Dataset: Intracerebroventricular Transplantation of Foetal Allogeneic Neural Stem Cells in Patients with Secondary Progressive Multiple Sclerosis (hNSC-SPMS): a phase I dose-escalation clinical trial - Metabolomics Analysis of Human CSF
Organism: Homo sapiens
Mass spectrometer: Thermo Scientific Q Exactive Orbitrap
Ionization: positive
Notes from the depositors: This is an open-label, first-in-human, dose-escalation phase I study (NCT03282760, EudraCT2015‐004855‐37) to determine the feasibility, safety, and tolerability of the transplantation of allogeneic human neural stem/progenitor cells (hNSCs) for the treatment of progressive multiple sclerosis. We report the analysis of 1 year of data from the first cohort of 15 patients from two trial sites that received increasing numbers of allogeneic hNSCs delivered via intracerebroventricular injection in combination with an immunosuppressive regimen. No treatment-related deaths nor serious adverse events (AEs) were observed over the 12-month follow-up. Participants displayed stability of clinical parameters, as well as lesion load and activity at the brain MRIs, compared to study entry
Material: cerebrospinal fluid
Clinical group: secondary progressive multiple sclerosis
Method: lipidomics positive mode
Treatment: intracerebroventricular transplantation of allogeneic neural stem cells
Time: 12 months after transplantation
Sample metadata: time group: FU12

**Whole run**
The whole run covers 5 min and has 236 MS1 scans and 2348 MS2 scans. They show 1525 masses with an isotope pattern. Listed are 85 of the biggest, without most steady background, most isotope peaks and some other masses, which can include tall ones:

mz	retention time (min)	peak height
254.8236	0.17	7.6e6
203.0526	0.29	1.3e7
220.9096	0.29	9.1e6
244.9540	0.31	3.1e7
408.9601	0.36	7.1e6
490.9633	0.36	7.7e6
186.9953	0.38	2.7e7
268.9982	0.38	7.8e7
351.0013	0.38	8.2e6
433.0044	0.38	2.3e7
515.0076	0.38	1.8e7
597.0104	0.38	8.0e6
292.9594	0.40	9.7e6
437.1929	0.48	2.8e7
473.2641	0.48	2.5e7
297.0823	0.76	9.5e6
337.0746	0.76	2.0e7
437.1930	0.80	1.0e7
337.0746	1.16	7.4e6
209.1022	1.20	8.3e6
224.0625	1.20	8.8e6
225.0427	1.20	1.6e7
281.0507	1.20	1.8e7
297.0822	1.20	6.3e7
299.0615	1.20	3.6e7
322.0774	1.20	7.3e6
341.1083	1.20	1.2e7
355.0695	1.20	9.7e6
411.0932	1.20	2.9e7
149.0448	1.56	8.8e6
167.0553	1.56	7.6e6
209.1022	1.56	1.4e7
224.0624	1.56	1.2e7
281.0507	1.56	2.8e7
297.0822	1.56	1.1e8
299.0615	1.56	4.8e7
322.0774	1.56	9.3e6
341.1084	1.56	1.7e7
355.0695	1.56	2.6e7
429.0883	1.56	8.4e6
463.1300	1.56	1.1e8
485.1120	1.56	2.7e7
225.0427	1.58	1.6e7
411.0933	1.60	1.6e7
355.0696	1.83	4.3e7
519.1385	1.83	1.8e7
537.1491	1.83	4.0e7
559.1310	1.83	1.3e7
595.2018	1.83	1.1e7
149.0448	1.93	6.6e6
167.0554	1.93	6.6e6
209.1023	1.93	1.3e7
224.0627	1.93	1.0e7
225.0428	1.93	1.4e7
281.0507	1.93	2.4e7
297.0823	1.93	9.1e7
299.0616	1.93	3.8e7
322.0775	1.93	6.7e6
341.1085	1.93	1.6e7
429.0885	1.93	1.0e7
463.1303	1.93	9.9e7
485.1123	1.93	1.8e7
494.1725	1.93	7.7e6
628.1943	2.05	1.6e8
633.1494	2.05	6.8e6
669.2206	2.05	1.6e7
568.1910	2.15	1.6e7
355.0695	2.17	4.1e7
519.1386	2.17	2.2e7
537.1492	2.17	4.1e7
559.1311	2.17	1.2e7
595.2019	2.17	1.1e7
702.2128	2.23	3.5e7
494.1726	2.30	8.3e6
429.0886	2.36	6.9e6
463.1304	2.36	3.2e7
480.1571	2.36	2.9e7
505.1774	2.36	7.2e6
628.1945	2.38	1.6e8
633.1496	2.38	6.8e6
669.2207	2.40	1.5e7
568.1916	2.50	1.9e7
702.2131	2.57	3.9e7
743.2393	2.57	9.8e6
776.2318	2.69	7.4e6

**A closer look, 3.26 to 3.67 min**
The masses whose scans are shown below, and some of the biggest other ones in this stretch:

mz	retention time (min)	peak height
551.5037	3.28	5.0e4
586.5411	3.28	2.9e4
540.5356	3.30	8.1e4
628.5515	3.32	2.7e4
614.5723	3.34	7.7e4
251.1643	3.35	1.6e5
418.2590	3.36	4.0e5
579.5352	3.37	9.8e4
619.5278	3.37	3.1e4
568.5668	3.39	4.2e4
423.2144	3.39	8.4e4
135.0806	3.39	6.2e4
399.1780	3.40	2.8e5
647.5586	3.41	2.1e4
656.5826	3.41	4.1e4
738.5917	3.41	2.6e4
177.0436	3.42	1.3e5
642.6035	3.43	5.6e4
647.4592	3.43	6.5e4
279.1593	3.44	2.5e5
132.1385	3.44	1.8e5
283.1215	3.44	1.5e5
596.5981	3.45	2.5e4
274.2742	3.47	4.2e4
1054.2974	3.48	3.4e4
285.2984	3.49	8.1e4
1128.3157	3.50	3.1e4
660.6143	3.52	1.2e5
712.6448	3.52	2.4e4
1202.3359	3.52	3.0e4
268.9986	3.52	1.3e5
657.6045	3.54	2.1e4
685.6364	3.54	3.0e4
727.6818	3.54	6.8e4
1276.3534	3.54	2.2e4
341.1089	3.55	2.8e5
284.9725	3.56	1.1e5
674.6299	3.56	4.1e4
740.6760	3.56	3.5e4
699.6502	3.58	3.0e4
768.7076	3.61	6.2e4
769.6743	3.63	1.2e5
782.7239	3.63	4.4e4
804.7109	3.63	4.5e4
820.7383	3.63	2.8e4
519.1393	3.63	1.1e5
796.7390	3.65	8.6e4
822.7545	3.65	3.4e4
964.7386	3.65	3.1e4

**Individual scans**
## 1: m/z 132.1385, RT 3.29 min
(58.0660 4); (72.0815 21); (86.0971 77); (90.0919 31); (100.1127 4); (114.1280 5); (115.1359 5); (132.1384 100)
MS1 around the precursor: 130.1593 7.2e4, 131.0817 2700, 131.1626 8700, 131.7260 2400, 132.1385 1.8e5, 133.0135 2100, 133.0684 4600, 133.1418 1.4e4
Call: The ion is C7H18NO+. Class: Organonitrogen compounds.
Peak formulas, by exact mass:
- 58.0660 = C3H8N+
- 72.0815 = C4H10N+
- 86.0971 = C5H12N+
- 90.0919 = C4H12NO+
- 100.1127 = C6H14N+
- 114.1280 = C7H16N+
- 132.1384 = C7H18NO+ (precursor)

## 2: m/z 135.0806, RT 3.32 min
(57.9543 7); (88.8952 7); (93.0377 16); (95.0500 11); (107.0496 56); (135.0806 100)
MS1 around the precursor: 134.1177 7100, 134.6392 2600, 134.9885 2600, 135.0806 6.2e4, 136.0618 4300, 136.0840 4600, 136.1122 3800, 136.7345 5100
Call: The ion is C9H11O+.
Peak formulas, by exact mass:
- 95.0500 = C6H7O+
- 107.0496 = C7H7O+
- 135.0806 = C9H11O+ (precursor)

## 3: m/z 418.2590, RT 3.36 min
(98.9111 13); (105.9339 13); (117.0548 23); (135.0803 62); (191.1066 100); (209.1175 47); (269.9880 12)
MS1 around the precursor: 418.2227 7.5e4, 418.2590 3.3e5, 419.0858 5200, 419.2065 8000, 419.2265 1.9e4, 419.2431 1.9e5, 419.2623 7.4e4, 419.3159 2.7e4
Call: Likely formula C24H32O5 ([M+NH4]+, ion C24H36NO5+). Class: Benzene and substituted derivatives.
Ranked candidates for C24H32O5 [M+NH4]+:
- 0.27 CCCOCC(O)COc1ccc(C(C)(C)c2ccc(OCC3CO3)cc2)cc1
- 0.16 CC(C)OCC(O)COc1ccc(C(C)(C)c2ccc(OCC3CO3)cc2)cc1 (in silico)
- 0.57 not listed
Peak formulas, by exact mass:
- 117.0548 = C5H9O3+
- 135.0803 = C9H11O+
- 191.1066 = C12H15O2+
- 209.1175 = C12H17O3+

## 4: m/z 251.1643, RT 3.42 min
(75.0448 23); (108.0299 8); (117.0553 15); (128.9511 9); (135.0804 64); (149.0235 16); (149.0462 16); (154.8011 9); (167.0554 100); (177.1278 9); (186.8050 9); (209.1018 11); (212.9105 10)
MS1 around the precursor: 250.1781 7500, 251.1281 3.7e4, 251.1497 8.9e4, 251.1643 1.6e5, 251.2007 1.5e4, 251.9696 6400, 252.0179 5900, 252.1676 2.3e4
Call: Tentative composition C15H23O3+. Some main peaks are unassigned, so the spectrum may be mixed.

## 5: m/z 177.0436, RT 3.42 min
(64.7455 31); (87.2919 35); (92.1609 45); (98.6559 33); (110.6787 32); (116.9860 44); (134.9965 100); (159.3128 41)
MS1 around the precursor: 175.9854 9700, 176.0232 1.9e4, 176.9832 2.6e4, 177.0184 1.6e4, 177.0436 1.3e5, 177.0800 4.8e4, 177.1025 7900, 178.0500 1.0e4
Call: Likely calcium adduct ion: CaC5H13O4+. This scan alone may not settle the call.

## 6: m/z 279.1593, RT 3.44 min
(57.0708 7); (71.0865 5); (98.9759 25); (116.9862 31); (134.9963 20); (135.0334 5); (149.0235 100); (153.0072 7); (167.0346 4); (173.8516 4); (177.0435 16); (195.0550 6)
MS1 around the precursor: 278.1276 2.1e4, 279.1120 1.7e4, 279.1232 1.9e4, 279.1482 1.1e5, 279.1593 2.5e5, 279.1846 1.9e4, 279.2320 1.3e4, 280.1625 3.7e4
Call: [M+H]+ of C16H22O4; best candidate, uncertain: MEHP, CCCCC(CC)COC(=O)c1ccccc1C(=O)O. Class: Benzene and substituted derivatives.
Ranked candidates for C16H22O4 [M+H]+:
- 0.53 MEHP, CCCCC(CC)COC(=O)c1ccccc1C(=O)O
- 0.08 Dibutyl phthalate, CCCCOC(=O)c1ccccc1C(=O)OCCCC
- 0.06 Octyl hydrogen phthalate, CCCCCCCCOC(=O)c1ccccc1C(=O)O
- 0.04 Diisobutyl phthalate, CC(C)COC(=O)c1ccccc1C(=O)OCC(C)C
- 0.29 not listed
Peak formulas, by exact mass:
- 57.0708 = C4H9+
- 71.0865 = C5H11+
- 149.0235 = C8H5O3+
- 167.0346 = C8H7O4+

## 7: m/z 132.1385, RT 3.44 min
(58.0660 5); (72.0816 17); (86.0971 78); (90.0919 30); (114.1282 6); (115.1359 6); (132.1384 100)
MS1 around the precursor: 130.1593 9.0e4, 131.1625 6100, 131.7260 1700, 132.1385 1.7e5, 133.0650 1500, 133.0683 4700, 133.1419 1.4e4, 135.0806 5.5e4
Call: The ion is C7H18NO+. Class: Organonitrogen compounds.
Peak formulas, by exact mass:
- 58.0660 = C3H8N+
- 72.0816 = C4H10N+
- 86.0971 = C5H12N+
- 90.0919 = C4H12NO+
- 114.1282 = C7H16N+
- 132.1384 = C7H18NO+ (precursor)

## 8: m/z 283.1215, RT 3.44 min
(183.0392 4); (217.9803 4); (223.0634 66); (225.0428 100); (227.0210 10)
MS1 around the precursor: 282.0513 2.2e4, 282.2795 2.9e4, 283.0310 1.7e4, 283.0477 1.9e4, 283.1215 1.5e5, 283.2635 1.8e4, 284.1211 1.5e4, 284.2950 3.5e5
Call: Reads as siloxane background ion.

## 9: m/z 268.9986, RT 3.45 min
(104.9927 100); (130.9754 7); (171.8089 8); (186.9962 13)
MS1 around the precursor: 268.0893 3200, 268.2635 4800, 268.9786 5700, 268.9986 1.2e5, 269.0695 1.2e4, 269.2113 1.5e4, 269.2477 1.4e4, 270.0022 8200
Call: Likely salt cluster ion: C6H9O6Na4+. This scan alone may not settle the call.

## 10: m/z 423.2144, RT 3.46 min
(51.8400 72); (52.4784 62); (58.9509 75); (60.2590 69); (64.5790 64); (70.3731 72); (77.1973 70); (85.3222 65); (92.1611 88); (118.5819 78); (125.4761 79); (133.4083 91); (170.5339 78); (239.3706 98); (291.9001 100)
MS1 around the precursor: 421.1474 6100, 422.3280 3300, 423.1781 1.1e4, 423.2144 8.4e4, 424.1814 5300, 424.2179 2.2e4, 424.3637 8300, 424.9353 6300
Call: The ion is C24H32NaO5+. This ion alone may not settle the call. Some main peaks are unassigned, so the spectrum may be mixed.

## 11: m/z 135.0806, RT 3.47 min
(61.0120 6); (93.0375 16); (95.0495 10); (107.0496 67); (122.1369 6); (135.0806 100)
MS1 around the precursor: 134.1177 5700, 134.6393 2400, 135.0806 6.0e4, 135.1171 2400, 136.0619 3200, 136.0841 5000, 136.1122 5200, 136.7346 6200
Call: The ion is C9H11O+.
Ranked candidates:
- 0.15 1-phenoxypropan-2-ol, CC(O)COc1ccccc1 as [M+H-H2O]+
- 0.05 anol, CC=Cc1ccc(O)cc1 as [M+H]+
- 0.80 not listed
Peak formulas, by exact mass:
- 95.0495 = C6H7O+
- 107.0496 = C7H7O+
- 135.0806 = C9H11O+ (precursor)

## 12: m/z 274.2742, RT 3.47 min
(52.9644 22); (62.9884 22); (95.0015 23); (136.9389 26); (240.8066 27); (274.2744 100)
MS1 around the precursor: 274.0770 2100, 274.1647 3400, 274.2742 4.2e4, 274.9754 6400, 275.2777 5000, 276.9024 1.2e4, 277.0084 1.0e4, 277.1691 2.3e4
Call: Tentative composition C16H36NO2+.

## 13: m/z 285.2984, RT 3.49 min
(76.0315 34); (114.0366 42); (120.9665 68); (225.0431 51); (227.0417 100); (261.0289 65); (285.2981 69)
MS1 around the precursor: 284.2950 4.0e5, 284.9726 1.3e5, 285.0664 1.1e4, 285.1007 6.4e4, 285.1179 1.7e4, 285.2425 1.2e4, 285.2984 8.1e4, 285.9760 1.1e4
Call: Reads as siloxane background ion. This scan alone may not settle the call. The spectrum may be mixed.

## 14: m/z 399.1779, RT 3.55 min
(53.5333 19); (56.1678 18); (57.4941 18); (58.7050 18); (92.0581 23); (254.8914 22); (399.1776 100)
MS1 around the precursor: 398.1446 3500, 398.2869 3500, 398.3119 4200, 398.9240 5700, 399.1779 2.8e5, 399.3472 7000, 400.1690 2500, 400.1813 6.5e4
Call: Tentative composition C21H28NaO6+. This ion alone may not settle the call. Some main peaks are unassigned, so the spectrum may be mixed.

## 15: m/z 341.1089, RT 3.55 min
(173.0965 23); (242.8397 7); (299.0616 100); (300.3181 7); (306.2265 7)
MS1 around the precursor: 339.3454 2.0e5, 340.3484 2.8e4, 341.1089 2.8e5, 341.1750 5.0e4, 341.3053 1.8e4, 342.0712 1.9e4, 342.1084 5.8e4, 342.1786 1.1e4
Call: Reads as siloxane background ion. This scan alone may not settle the call.

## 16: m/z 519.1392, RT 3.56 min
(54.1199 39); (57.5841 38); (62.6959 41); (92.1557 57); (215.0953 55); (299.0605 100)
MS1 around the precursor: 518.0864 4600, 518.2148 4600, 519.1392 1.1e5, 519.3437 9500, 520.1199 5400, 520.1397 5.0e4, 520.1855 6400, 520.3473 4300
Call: Reads as siloxane background ion. This scan alone may not settle the call.

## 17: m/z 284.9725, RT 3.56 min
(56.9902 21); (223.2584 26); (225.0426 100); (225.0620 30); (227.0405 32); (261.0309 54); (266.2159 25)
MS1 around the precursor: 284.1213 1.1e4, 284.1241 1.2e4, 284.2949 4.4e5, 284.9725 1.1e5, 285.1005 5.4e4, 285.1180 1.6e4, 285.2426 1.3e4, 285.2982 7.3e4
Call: Reads as siloxane background ion. This scan alone may not settle the call. The spectrum may be mixed.

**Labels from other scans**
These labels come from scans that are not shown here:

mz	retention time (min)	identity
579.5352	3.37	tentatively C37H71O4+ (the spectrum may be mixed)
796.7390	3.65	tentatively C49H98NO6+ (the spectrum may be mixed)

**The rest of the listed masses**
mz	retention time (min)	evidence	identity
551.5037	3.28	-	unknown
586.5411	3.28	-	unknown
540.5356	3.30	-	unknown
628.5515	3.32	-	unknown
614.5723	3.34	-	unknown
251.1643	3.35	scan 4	tentatively C15H23O3+ (the spectrum may be mixed)
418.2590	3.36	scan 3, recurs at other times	probably C24H32O5 [M+NH4]+ (perhaps background, or a peak's tail)
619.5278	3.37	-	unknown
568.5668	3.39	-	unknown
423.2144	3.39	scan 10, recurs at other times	probably C24H32NaO5+ (the spectrum may be mixed) (perhaps background, or a peak's tail)
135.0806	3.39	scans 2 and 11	C9H11O+
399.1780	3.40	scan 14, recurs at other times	tentatively C21H28NaO6+ (the spectrum may be mixed) (perhaps background, or a peak's tail)
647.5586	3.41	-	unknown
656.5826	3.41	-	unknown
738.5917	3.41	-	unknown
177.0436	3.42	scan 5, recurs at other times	probably a calcium adduct ion (perhaps background, or a peak's tail)
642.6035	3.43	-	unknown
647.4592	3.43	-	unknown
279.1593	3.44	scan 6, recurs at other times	tentatively MEHP, C16H22O4 [M+H]+, usually a lab contaminant (perhaps background, or a peak's tail)
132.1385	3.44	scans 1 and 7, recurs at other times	C7H18NO+ (perhaps background, or a peak's tail)
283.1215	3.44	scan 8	probably a siloxane background ion
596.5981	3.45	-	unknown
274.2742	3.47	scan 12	tentatively C16H36NO2+
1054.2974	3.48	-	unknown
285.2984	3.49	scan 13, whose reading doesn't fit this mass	unknown
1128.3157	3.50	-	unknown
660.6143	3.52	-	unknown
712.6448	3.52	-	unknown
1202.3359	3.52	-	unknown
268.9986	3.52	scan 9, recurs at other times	probably a salt cluster ion (perhaps background, or a peak's tail)
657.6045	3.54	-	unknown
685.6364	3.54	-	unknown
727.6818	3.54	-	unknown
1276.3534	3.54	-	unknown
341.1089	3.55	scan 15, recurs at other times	probably a siloxane background ion (perhaps background, or a peak's tail)
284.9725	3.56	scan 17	probably a siloxane background ion
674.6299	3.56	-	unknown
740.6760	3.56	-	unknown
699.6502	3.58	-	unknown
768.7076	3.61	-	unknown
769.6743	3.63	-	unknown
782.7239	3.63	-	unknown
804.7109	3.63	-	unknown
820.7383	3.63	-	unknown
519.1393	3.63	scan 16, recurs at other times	probably a siloxane background ion (perhaps background, or a peak's tail)
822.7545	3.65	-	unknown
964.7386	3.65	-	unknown